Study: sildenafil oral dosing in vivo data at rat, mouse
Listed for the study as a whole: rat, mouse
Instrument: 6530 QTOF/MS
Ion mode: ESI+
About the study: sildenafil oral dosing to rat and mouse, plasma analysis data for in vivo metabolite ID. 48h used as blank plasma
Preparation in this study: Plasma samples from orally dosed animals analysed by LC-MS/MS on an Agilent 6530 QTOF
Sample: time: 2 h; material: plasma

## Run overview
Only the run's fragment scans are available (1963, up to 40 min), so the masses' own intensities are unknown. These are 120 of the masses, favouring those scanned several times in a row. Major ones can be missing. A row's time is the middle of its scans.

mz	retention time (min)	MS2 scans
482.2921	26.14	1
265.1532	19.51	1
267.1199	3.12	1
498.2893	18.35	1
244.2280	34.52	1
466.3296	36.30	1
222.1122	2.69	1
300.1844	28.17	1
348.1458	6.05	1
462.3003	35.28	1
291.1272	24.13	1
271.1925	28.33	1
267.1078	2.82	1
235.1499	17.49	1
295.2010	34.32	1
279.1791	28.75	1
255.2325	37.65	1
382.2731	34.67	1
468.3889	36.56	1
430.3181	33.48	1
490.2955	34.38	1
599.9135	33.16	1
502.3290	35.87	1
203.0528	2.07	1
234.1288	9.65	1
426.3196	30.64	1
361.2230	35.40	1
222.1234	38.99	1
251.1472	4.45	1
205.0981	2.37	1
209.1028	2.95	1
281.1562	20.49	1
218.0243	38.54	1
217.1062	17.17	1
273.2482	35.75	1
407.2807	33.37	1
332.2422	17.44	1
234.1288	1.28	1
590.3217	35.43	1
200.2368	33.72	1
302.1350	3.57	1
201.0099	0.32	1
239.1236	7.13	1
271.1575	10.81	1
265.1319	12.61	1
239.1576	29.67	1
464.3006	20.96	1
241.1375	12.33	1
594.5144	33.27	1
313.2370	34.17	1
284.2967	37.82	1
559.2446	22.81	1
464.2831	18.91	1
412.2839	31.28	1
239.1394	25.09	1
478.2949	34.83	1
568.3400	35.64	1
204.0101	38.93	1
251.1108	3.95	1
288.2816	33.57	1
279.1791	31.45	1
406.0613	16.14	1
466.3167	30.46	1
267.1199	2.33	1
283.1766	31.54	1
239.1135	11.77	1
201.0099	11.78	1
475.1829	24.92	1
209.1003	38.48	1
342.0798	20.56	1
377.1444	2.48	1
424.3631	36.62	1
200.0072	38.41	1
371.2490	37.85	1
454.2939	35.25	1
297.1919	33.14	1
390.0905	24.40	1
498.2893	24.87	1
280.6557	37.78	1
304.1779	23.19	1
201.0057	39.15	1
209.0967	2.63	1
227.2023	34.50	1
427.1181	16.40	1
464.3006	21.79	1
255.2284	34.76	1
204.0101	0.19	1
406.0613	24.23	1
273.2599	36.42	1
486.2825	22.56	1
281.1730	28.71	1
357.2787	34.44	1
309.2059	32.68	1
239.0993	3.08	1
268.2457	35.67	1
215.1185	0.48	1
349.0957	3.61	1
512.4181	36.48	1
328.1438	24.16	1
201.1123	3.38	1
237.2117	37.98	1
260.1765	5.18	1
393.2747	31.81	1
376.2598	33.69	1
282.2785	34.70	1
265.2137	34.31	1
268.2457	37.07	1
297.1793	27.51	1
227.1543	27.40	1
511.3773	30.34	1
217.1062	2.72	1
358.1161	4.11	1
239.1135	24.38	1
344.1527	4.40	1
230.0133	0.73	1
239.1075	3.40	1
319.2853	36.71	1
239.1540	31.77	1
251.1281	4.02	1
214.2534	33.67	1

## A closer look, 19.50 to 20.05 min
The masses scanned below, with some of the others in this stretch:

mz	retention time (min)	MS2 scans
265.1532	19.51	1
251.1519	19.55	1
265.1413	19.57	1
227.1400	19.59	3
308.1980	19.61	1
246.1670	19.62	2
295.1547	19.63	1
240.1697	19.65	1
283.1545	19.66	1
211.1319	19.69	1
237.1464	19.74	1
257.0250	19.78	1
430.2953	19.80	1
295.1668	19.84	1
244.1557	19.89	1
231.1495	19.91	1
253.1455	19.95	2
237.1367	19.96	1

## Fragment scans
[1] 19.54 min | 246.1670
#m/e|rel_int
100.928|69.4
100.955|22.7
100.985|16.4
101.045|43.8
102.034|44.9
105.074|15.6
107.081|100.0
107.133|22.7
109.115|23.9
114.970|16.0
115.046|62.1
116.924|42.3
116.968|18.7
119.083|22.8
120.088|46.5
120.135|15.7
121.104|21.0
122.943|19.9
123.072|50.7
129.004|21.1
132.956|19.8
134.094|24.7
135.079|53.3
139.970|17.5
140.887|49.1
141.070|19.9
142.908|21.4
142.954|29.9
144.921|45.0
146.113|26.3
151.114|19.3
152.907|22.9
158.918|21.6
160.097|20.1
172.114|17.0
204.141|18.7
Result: Not annotated.

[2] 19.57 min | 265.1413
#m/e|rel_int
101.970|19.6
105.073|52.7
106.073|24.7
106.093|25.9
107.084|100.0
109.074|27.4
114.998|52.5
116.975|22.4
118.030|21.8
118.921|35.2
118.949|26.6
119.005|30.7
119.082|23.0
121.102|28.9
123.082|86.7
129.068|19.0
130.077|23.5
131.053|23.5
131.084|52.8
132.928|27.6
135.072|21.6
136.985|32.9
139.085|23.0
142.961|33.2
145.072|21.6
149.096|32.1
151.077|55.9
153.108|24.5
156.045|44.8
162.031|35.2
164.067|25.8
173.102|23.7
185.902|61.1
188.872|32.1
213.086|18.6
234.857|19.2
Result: Neutral losses: C6H10O4 to 119.082. Ion formula probably C13H22NaO4+. Much of the strong signal is not assigned to this ion.

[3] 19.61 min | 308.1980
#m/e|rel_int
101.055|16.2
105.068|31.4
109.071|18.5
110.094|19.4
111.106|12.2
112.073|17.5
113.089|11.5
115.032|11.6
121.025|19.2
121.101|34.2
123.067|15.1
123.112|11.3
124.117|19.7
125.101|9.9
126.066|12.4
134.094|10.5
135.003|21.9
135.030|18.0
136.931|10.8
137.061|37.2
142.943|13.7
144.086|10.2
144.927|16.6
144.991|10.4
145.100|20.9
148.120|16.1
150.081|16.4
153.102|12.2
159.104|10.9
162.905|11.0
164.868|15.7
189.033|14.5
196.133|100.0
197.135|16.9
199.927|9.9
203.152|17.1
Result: Small ions: 126.066 C5H8N3O+, 121.101 C9H13+.

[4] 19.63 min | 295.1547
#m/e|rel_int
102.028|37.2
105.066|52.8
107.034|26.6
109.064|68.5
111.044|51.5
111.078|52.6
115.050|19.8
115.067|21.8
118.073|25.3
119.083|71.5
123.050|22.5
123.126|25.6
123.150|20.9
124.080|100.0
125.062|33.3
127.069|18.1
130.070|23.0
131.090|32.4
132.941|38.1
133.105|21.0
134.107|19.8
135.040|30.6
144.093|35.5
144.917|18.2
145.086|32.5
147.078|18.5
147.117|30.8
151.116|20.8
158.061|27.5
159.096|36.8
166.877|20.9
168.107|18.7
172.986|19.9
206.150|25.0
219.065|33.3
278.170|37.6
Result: Ion formula probably C16H23O5+. Much of the strong signal is not assigned to this ion.

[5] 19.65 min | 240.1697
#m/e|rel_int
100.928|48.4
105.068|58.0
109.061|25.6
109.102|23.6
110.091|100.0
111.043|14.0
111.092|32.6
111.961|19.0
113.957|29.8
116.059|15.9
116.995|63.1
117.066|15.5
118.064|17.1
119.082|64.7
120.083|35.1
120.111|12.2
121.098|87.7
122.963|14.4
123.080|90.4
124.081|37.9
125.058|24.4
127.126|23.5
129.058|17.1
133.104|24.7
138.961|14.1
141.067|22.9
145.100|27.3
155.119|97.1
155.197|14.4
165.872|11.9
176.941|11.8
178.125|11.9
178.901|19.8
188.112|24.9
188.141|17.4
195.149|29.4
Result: Neutral losses: CH3NO to 195.149. Small ions: 117.066 C4H9N2O2+, 109.102 C8H13+.

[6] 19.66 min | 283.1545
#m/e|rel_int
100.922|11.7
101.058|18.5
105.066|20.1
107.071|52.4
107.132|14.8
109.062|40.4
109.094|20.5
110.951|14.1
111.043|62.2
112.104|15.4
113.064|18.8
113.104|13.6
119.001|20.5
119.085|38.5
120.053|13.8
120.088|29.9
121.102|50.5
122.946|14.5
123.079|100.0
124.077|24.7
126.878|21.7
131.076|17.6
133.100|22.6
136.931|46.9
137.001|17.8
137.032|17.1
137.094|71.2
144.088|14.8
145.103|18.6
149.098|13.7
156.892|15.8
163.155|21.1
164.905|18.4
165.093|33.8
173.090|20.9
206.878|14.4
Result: Neutral losses: C6H10O5 to 121.102. C15H23O5+; most likely C15H22O5 as [M+H]+. No structure assigned. Much of the strong signal is not assigned to this ion.

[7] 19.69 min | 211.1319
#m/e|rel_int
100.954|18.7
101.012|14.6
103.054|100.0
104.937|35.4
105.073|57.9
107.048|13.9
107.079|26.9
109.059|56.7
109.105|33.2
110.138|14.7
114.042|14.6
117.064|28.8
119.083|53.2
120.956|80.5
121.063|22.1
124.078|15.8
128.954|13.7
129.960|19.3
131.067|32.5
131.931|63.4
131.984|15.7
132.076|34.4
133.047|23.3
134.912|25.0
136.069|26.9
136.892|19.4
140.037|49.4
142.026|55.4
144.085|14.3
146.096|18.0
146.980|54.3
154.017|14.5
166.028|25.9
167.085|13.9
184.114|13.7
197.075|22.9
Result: Small ions: 146.096 C10H12N+.

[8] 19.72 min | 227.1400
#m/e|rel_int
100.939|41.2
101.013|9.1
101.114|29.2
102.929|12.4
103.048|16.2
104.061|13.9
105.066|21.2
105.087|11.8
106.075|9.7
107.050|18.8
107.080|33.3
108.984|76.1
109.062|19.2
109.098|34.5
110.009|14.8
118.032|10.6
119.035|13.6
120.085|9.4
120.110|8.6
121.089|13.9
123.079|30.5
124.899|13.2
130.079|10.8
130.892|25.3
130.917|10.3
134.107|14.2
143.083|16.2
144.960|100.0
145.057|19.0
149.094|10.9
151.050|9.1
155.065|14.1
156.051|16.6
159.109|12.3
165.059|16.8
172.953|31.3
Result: Small ions: 107.050 C7H7O+, 105.066 C3H9N2O2+.

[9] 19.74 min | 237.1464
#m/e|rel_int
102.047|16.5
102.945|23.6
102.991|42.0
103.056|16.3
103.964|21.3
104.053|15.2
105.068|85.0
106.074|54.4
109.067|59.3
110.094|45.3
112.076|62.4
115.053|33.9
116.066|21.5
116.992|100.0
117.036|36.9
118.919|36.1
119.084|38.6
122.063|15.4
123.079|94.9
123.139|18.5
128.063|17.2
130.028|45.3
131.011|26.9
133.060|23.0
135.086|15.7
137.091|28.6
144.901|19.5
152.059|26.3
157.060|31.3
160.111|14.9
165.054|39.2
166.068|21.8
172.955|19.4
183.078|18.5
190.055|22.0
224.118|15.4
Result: Unknown.

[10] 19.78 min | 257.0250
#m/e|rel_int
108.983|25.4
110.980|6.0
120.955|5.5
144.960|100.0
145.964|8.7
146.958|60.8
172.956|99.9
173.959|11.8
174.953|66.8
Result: Reads as inorganic or metal-containing ion.

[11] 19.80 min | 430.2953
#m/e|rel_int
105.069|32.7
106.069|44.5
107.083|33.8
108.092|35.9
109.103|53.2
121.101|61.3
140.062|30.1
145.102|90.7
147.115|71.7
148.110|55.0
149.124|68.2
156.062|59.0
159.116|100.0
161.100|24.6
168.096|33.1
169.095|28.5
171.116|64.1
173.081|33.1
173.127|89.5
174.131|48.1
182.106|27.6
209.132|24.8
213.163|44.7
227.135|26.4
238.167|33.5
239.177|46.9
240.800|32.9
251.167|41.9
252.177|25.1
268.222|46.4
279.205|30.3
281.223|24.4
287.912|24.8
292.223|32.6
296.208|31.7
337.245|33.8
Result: Ion formula probably C26H40NO4+. Much of the strong signal is not assigned to this ion.

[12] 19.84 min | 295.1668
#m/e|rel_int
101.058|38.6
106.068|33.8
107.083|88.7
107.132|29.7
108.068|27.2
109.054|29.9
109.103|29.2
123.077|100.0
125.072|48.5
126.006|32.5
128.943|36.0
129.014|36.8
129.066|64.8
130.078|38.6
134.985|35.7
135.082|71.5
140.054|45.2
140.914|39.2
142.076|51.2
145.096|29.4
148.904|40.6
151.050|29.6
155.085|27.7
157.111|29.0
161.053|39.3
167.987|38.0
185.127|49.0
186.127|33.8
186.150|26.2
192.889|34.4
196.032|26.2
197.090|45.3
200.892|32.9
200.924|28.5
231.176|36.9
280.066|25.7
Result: Small ions: 155.085 C12H11+, 125.072 C6H9N2O+.

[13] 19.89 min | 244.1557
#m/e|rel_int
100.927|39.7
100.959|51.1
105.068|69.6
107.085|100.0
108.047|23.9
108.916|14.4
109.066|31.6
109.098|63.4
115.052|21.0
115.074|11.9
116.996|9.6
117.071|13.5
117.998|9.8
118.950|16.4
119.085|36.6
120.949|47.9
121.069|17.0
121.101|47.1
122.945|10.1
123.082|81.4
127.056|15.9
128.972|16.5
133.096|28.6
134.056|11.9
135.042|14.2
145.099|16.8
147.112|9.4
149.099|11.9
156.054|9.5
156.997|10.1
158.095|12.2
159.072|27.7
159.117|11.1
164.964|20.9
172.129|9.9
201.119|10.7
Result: Ion formula probably C12H22NO4+. Much of the strong signal is not assigned to this ion.

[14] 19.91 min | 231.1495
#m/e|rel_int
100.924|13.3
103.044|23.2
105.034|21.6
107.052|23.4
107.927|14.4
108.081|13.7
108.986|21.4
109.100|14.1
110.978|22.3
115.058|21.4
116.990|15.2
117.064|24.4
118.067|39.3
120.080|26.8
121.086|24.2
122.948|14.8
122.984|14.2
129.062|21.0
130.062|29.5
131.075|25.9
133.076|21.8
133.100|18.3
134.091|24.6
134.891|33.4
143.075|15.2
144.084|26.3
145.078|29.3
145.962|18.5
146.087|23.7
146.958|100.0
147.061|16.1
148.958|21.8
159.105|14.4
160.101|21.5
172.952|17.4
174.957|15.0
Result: Ion formula probably C14H19N2O+. Much of the strong signal is not assigned to this ion.

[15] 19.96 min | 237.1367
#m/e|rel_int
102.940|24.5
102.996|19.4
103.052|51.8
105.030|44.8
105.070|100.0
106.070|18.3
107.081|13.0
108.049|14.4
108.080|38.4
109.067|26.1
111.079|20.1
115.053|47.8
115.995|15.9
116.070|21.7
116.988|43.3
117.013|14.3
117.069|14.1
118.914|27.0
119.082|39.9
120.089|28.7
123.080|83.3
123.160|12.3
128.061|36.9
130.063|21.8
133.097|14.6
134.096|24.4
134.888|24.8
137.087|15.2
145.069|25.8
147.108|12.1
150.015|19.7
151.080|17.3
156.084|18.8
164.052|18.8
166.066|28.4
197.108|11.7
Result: Small ions: 119.082 C4H11N2O2+, 116.070 C5H10NO2+, 107.081 C3H11N2O2+, 105.070 C8H9+.

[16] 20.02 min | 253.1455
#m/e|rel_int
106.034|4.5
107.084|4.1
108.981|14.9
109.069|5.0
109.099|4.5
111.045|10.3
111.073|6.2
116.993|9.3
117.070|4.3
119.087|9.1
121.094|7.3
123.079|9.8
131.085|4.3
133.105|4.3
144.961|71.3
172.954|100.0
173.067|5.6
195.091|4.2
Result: Ion formula probably C14H21O4+. This spectrum alone may not be enough to confirm it. Much of the strong signal is not assigned to this ion.

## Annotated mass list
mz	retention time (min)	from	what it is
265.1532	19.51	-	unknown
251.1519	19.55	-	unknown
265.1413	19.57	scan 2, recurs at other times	tentatively C13H22NaO4+ (the spectrum may be mixed) (perhaps background, or a peak's tail)
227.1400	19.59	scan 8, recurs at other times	unknown (perhaps background, or a peak's tail)
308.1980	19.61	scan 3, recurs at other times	unknown (perhaps background, or a peak's tail)
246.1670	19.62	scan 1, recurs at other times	unknown (perhaps background, or a peak's tail)
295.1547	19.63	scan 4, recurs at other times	tentatively C16H23O5+ (the spectrum may be mixed) (perhaps background, or a peak's tail)
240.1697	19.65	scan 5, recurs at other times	unknown (perhaps background, or a peak's tail)
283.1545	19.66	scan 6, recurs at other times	probably C15H22O5 [M+H]+ (the spectrum may be mixed) (perhaps background, or a peak's tail)
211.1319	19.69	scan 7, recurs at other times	unknown (perhaps background, or a peak's tail)
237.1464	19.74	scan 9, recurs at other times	unknown (perhaps background, or a peak's tail)
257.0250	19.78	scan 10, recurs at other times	probably an inorganic or metal-containing ion (perhaps background, or a peak's tail)
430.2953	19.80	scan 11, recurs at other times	tentatively C26H40NO4+ (the spectrum may be mixed) (perhaps background, or a peak's tail)
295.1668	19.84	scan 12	unknown
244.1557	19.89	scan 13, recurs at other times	tentatively C12H22NO4+ (the spectrum may be mixed) (perhaps background, or a peak's tail)
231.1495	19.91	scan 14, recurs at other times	tentatively C14H19N2O+ (the spectrum may be mixed) (perhaps background, or a peak's tail)
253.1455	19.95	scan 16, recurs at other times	tentatively C14H21O4+ (the spectrum may be mixed) (perhaps background, or a peak's tail)
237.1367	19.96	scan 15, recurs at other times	unknown (perhaps background, or a peak's tail)